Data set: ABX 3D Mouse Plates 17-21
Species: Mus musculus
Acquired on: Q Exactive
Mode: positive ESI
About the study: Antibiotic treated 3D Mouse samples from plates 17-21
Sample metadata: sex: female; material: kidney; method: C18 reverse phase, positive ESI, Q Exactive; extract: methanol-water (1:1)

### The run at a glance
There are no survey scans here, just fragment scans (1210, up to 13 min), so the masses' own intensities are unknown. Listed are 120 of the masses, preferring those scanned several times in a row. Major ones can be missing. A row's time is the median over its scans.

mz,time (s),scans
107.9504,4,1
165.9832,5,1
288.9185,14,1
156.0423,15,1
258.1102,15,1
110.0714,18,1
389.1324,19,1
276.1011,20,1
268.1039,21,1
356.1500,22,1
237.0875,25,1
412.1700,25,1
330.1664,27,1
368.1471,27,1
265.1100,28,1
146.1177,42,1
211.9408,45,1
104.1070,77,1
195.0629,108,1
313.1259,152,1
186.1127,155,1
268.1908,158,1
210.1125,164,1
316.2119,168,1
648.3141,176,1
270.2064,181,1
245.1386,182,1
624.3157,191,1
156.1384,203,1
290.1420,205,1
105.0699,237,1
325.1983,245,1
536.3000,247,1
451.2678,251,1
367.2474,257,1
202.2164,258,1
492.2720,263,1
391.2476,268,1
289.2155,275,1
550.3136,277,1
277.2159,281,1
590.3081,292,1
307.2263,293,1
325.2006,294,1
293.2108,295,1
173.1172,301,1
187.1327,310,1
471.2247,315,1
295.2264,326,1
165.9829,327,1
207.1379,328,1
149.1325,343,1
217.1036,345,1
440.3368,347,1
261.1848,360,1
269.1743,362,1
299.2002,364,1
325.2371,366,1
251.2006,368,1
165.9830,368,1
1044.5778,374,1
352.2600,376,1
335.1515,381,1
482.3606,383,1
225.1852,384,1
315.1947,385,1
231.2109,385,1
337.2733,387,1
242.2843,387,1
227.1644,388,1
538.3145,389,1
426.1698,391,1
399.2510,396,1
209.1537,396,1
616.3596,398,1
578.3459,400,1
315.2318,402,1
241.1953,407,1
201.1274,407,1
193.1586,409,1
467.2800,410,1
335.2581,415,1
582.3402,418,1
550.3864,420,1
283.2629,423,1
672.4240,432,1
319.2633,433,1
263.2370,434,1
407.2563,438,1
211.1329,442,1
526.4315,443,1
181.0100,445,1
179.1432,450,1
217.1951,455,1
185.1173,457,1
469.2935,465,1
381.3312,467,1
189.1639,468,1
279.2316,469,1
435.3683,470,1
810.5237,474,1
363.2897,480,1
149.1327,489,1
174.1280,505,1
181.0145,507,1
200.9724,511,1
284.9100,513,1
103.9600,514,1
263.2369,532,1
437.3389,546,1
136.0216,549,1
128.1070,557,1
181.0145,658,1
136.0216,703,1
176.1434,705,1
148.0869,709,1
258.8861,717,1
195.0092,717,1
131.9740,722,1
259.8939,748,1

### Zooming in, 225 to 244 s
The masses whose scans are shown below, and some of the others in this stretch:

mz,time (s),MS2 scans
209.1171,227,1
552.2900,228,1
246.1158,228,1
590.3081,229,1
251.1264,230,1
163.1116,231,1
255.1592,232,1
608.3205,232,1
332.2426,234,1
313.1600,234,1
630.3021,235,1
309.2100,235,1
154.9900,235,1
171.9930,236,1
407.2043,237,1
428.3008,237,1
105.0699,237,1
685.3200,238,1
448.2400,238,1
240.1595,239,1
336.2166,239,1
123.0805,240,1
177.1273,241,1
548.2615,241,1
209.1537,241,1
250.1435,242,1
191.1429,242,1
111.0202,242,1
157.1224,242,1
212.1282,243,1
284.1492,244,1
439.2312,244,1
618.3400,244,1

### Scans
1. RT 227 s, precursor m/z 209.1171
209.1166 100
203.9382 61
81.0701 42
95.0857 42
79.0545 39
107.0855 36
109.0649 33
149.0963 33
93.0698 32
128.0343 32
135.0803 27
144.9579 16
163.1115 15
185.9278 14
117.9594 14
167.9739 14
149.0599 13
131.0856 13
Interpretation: Ion formula C12H17O3+; adduct and structure open. (p = 0.99).
Fragment ions:
- 79.0545 C6H7+
- 81.0701 C6H9+
- 93.0698 C7H9+
- 95.0857 C7H11+
- 107.0855 C8H11+
- 109.0649 C7H9O+
- 131.0856 C10H11+
- 135.0803 C9H11O+
- 149.0599 C9H9O2+
- 149.0963 C10H13O+
- 163.1115 C11H15O+
- 209.1166 precursor

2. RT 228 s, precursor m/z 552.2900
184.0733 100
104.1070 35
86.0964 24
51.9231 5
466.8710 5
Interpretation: Low-mass fragments fit 104.1070 C5H14NO+, 86.0964 C5H12N+. Often a marker: 104.1070 (choline); isomers are possible.

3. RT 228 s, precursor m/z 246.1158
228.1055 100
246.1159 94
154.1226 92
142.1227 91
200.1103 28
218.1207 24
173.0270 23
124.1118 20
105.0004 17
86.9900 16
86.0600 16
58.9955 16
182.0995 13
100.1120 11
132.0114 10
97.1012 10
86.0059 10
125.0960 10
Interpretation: Ion formula C11H20NO3S+; adduct and structure open. (p = 0.98).
Fragment ions:
- 58.9955 C2H3S+
- 86.0059 C3H4NS+
- 86.0600 C4H8NO+
- 86.9900 C3H3OS+
- 97.1012 C7H13+
- 100.1120 C6H14N+
- 105.0004 C3H5O2S+
- 124.1118 C8H14N+
- 125.0960 C8H13O+
- 132.0114 C4H6NO2S+
- 142.1227 C8H16NO+
- 154.1226 C9H16NO+
- 173.0270 C7H9O3S+
- 182.0995 C10H16NS+
- 200.1103 C10H18NOS+
- 218.1207 C10H20NO2S+
- 228.1055 C11H18NO2S+
- 246.1159 precursor

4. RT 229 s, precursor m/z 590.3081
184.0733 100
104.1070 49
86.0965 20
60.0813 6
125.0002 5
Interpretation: Tentative composition C28H49NO10P+. (p = 0.75).
Fragment ions:
- 60.0813 C3H10N+
- 86.0965 C5H12N+
- 104.1070 C5H14NO+
- 125.0002 C2H6O4P+
- 184.0733 C5H15NO4P+

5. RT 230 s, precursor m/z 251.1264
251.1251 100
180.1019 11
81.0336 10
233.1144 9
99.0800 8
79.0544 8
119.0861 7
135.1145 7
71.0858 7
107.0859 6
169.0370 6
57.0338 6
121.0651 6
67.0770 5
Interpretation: Tentative composition C12H20NaO4+. Another ion of the same compound would help confirm this. (p = 0.66).
Fragment ions:
- 57.0338 C3H5O+
- 71.0858 C5H11+
- 79.0544 C6H7+
- 81.0336 C5H5O+
- 99.0800 C6H11O+
- 107.0859 C8H11+
- 119.0861 C9H11+
- 121.0651 C8H9O+
- 233.1144 C12H18NaO3+
- 251.1251 precursor

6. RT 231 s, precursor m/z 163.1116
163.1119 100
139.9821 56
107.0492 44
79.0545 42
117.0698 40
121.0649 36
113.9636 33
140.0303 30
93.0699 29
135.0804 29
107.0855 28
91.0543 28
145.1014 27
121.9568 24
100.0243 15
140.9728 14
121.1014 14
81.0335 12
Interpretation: Ion formula C11H15O+; adduct and structure open. (p = 0.98).
Fragment ions:
- 79.0545 C6H7+
- 81.0335 C5H5O+
- 91.0543 C7H7+
- 93.0699 C7H9+
- 107.0492 C7H7O+
- 107.0855 C8H11+
- 117.0698 C9H9+
- 121.0649 C8H9O+
- 121.1014 C9H13+
- 135.0804 C9H11O+
- 145.1014 C11H13+
- 163.1119 precursor

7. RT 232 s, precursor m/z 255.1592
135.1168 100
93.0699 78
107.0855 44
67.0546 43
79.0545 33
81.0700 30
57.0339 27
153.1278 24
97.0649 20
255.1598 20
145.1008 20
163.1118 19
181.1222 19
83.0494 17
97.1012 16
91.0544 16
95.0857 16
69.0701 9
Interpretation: C14H23O4+; most likely C14H22O4 as [M+H]+. No structure assigned. (p = 0.71).
Fragment ions:
- 57.0339 C3H5O+
- 67.0546 C5H7+
- 69.0701 C5H9+
- 79.0545 C6H7+
- 81.0700 C6H9+
- 83.0494 C5H7O+
- 91.0544 C7H7+
- 93.0699 C7H9+
- 95.0857 C7H11+
- 97.0649 C6H9O+
- 97.1012 C7H13+
- 107.0855 C8H11+
- 135.1168 C10H15+
- 145.1008 C11H13+
- 153.1278 C10H17O+
- 163.1118 C11H15O+
- 181.1222 C11H17O2+
- 255.1598 precursor

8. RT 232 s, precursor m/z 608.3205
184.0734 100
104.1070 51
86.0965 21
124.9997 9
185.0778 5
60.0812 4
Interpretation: Tentative formulas, best first: C33H47NNaO8+, score 0.18. Low-mass fragments fit 104.1070 C5H14NO+, 86.0965 C5H12N+. Often a marker: 104.1070 (choline); isomers are possible.

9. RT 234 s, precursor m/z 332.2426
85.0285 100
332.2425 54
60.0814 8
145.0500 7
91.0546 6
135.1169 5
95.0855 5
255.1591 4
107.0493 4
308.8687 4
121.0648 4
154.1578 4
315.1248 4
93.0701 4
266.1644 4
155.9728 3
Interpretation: CAR 10:0;O, C17H33NO5, [M+H]+; acylcarnitine by its class-specific fragments.
Fragment ions:
- 60.0814 C3H10N+
- 85.0285 C4H5O2+
- 91.0546 C7H7+
- 95.0855 C7H11+
- 107.0493 C7H7O+
- 121.0648 C8H9O+
- 135.1169 C10H15+
- 145.0500 C6H9O4+
- 255.1591 C14H23O4+
- 332.2425 precursor

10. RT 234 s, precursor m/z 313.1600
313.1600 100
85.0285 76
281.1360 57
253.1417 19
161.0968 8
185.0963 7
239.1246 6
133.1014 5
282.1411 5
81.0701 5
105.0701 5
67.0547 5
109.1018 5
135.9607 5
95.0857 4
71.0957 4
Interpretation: Low-mass fragments fit 133.1014 C10H13+, 109.1018 C8H13+, 105.0701 C8H9+, 95.0857 C7H11+, 85.0285 C4H5O2+, 81.0701 C6H9+, 67.0547 C5H7+.

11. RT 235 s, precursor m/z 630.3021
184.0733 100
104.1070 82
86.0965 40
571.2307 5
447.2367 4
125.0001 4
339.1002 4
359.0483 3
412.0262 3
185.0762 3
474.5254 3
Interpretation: Tentative formulas, best first: C30H49NO11P+, score 0.16. Low-mass fragments fit 104.1070 C5H14NO+, 86.0965 C5H12N+. Often a marker: 104.1070 (choline); isomers are possible.

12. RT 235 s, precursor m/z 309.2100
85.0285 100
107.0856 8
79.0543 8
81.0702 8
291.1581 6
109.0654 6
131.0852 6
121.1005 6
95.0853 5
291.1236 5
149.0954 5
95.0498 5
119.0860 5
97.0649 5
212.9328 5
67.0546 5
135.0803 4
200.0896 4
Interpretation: Low-mass fragments fit 131.0852 C10H11+, 109.0654 C7H9O+, 107.0856 C8H11+, 95.0853 C7H11+, 85.0285 C4H5O2+, 81.0702 C6H9+, 79.0543 C6H7+.

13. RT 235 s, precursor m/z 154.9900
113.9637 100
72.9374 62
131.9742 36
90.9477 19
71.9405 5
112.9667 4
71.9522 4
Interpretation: Likely inorganic or metal-containing ion. (p = 0.80)

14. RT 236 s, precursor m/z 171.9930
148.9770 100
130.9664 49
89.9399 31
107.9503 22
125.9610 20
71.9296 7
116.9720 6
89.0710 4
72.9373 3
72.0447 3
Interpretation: Likely inorganic or metal-containing ion. (p = 0.80)

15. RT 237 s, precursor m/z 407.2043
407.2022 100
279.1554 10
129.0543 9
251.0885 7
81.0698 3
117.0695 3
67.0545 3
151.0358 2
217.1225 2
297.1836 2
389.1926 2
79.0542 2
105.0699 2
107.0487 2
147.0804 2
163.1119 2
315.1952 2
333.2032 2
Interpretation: Tentative composition C20H32NaO7+. (p = 0.75).
Fragment ions:
- 67.0545 C5H7+
- 79.0542 C6H7+
- 81.0698 C6H9+
- 105.0699 C8H9+
- 107.0487 C7H7O+
- 117.0695 C9H9+
- 129.0543 C6H9O3+
- 147.0804 C10H11O+
- 151.0358 C6H8NaO3+
- 163.1119 C11H15O+
- 217.1225 C14H17O2+
- 251.0885 C11H16NaO5+
- 297.1836 C18H26NaO2+
- 315.1952 C20H27O3+
- 333.2032 C18H30NaO4+
- 389.1926 C20H30NaO6+
- 407.2022 precursor

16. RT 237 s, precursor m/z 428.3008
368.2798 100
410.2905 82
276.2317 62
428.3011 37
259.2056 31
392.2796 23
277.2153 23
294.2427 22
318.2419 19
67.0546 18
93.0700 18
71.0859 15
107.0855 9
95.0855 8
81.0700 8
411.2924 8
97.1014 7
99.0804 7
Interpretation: C23H42NO6+; most likely C23H41NO6 as [M+H]+. No structure assigned. (p = 0.70).
Fragment ions:
- 67.0546 C5H7+
- 71.0859 C5H11+
- 81.0700 C6H9+
- 93.0700 C7H9+
- 95.0855 C7H11+
- 97.1014 C7H13+
- 99.0804 C6H11O+
- 107.0855 C8H11+
- 276.2317 C18H30NO+
- 277.2153 C18H29O2+
- 294.2427 C18H32NO2+
- 318.2419 C20H32NO2+
- 368.2798 C21H38NO4+
- 392.2796 C23H38NO4+
- 410.2905 C23H40NO5+
- 428.3011 precursor

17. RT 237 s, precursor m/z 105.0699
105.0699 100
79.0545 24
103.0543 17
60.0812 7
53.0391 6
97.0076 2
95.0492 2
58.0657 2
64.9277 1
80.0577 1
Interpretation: Ion formula C8H9+; adduct and structure open. (p = 1.00).
Fragment ions:
- 53.0391 C4H5+
- 79.0545 C6H7+
- 105.0699 precursor

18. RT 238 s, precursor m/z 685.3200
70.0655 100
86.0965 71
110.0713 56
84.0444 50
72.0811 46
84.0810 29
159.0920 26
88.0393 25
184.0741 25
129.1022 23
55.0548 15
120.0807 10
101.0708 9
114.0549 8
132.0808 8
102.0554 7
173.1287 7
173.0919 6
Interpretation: Low-mass fragments fit 173.1287 C8H17N2O2+, 173.0919 C7H13N2O3+, 159.0920 C10H11N2+, 132.0808 C9H10N+, 129.1022 C6H13N2O+, 120.0807 C8H10N+, 114.0549 C5H8NO2+, 110.0713 C5H8N3+, 102.0554 C4H8NO2+, 101.0708 C4H9N2O+, 88.0393 C3H6NO2+, 86.0965 C5H12N+, 84.0810 C5H10N+, 84.0444 C4H6NO+, 72.0811 C4H10N+, 70.0655 C4H8N+, 55.0548 C4H7+. Often a marker: 159.0920 (tryptophan immonium), 110.0713 (histidine immonium), 84.0810 (lysine or pipecolate immonium); isomers are possible.

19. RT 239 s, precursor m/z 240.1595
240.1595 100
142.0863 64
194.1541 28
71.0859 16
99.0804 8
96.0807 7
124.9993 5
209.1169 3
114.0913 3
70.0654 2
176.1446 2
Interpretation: C13H22NO3+; most likely C13H21NO3 as [M+H]+. No structure assigned. (p = 0.72). Likely class: Carboxylic acids and derivatives.
Fragment ions:
- 71.0859 C5H11+
- 96.0807 C6H10N+
- 99.0804 C6H11O+
- 114.0913 C6H12NO+
- 142.0863 C7H12NO2+
- 194.1541 C12H20NO+
- 209.1169 C12H17O3+
- 240.1595 precursor

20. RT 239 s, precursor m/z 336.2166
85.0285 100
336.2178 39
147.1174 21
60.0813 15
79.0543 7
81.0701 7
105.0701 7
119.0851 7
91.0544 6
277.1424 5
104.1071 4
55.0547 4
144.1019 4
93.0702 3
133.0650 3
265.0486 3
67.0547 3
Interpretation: A weak lead: CAR 12:4, C19H29NO4, [M+H]+. (p = 0.63).
Fragment ions:
- 55.0547 C4H7+
- 60.0813 C3H10N+
- 79.0543 C6H7+
- 81.0701 C6H9+
- 85.0285 C4H5O2+
- 91.0544 C7H7+
- 104.1071 C5H14NO+
- 105.0701 C8H9+
- 119.0851 C9H11+
- 147.1174 C11H15+
- 336.2178 precursor

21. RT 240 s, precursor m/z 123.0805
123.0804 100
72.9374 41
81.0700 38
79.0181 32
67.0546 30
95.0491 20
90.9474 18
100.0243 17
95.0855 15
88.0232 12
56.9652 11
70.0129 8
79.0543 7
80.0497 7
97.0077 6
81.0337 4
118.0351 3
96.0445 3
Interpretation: C8H11O+; most likely C8H10O as [M+H]+. No structure assigned. (p = 0.98).
Fragment ions:
- 67.0546 C5H7+
- 79.0181 C5H3O+
- 79.0543 C6H7+
- 81.0337 C5H5O+
- 81.0700 C6H9+
- 95.0491 C6H7O+
- 95.0855 C7H11+
- 123.0804 precursor

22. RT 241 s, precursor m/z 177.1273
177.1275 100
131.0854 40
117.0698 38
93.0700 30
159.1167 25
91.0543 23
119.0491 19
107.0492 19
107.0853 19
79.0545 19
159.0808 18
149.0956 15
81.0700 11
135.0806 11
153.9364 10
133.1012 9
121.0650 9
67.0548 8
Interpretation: Ion formula C12H17O+; adduct and structure open. (p = 1.00).
Fragment ions:
- 67.0548 C5H7+
- 79.0545 C6H7+
- 81.0700 C6H9+
- 91.0543 C7H7+
- 93.0700 C7H9+
- 107.0492 C7H7O+
- 107.0853 C8H11+
- 117.0698 C9H9+
- 119.0491 C8H7O+
- 121.0650 C8H9O+
- 131.0854 C10H11+
- 133.1012 C10H13+
- 135.0806 C9H11O+
- 149.0956 C10H13O+
- 159.1167 C12H15+
- 177.1275 precursor

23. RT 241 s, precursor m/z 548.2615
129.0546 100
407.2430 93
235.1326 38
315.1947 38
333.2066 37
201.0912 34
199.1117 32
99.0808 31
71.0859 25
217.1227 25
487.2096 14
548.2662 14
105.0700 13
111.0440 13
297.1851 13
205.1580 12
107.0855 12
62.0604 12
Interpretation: Tentative formulas, best first: C25H43NO10P+, score 0.58. If C25H43NO10P+: peaks explained: 487.2096 C23H36O9P+, 407.2430 C23H35O6+, 333.2066 C20H29O4+, 315.1947 C20H27O3+, 297.1851 C20H25O2+, 235.1326 C14H19O3+, 217.1227 C14H17O2+, 205.1580 C14H21O+, 201.0912 C13H13O2+, 199.1117 C14H15O+, 129.0546 C6H9O3+, 111.0440 C6H7O2+, 107.0855 C8H11+, 105.0700 C8H9+, 99.0808 C6H11O+, 71.0859 C5H11+, 62.0604 C2H8NO+. Neutral losses: C2H8NO4P to 407.2430.

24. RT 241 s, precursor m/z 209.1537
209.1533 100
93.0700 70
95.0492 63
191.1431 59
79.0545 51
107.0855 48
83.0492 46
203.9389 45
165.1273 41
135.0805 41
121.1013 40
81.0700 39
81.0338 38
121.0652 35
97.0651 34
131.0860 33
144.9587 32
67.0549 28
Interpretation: Ion formula C13H21O2+; adduct and structure open. (p = 0.99).
Fragment ions:
- 67.0549 C5H7+
- 79.0545 C6H7+
- 81.0338 C5H5O+
- 81.0700 C6H9+
- 83.0492 C5H7O+
- 93.0700 C7H9+
- 95.0492 C6H7O+
- 97.0651 C6H9O+
- 107.0855 C8H11+
- 121.0652 C8H9O+
- 121.1013 C9H13+
- 131.0860 C10H11+
- 135.0805 C9H11O+
- 165.1273 C11H17O+
- 191.1431 C13H19O+
- 209.1533 precursor

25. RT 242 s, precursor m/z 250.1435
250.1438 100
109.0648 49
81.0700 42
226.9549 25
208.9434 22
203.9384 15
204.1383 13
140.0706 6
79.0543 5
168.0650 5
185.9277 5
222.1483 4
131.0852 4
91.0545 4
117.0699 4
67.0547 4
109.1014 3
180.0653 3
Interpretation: Ion formula C14H20NO3+; adduct and structure open. This scan alone may not settle the call. (p = 0.92).
Fragment ions:
- 67.0547 C5H7+
- 79.0543 C6H7+
- 81.0700 C6H9+
- 91.0545 C7H7+
- 109.0648 C7H9O+
- 109.1014 C8H13+
- 117.0699 C9H9+
- 131.0852 C10H11+
- 140.0706 C7H10NO2+
- 168.0650 C8H10NO3+
- 180.0653 C9H10NO3+
- 204.1383 C13H18NO+
- 222.1483 C13H20NO2+
- 250.1438 precursor

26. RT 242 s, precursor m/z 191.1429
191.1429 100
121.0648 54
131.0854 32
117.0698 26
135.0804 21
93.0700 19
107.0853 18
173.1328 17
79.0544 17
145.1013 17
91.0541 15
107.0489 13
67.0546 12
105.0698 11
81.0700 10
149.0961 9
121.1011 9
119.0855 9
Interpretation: Ion formula C13H19O+; adduct and structure open. (p = 1.00).
Fragment ions:
- 67.0546 C5H7+
- 79.0544 C6H7+
- 81.0700 C6H9+
- 91.0541 C7H7+
- 93.0700 C7H9+
- 105.0698 C8H9+
- 107.0489 C7H7O+
- 107.0853 C8H11+
- 117.0698 C9H9+
- 119.0855 C9H11+
- 121.0648 C8H9O+
- 121.1011 C9H13+
- 131.0854 C10H11+
- 135.0804 C9H11O+
- 145.1013 C11H13+
- 149.0961 C10H13O+
- 173.1328 C13H17+
- 191.1429 precursor

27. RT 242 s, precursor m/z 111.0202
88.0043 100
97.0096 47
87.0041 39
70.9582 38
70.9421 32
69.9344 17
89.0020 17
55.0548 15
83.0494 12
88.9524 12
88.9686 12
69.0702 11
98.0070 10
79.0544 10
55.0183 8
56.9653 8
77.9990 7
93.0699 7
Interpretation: Low-mass fragments fit 55.0183 C3H3O+.

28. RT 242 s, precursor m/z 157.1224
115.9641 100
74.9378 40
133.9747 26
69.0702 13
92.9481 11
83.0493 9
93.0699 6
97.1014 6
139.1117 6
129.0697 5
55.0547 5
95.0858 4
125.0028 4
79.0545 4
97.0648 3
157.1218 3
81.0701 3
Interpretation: Low-mass fragments fit 139.1117 C9H15O+, 97.1014 C7H13+, 83.0493 C5H7O+, 69.0702 C5H9+, 55.0547 C4H7+.

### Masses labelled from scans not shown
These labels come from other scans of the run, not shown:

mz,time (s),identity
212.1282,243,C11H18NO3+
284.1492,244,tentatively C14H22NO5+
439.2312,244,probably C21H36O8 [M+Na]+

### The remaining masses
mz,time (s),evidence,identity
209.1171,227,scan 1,C12H17O3+
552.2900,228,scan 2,unlabelled
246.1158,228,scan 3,C11H20NO3S+
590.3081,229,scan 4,tentatively C28H49NO10P+
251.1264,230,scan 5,tentatively C12H20NaO4+
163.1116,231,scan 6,C11H15O+
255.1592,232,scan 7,probably C14H22O4 [M+H]+
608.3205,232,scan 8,unlabelled
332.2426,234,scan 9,"CAR 10:0;O, C17H33NO5 [M+H]+"
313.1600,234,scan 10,unlabelled
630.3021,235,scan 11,unlabelled
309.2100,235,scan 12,unlabelled
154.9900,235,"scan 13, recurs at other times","probably an inorganic or metal-containing ion (perhaps background, or a peak's tail)"
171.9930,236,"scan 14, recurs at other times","probably an inorganic or metal-containing ion (perhaps background, or a peak's tail)"
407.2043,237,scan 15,tentatively C20H32NaO7+
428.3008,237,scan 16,probably C23H41NO6 [M+H]+
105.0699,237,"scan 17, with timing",probably [M+H-H2O]+ of the molecule that gives 123.0805 (C8H10O)
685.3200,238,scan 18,unlabelled
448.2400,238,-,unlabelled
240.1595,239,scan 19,probably C13H21NO3 [M+H]+
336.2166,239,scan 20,"tentatively CAR 12:4, C19H29NO4 [M+H]+"
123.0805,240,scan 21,probably C8H10O [M+H]+
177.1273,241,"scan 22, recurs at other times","C12H17O+ (perhaps background, or a peak's tail)"
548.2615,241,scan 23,unlabelled
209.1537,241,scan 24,C13H21O2+
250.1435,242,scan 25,probably C14H20NO3+
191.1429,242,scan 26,C13H19O+
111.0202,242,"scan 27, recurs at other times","unlabelled (perhaps background, or a peak's tail)"
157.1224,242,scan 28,unlabelled
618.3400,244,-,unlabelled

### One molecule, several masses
- At 240 s, 2 masses probably come from one molecule, C8H10O: 123.0805 [M+H]+ and 105.0699 [M+H-H2O]+.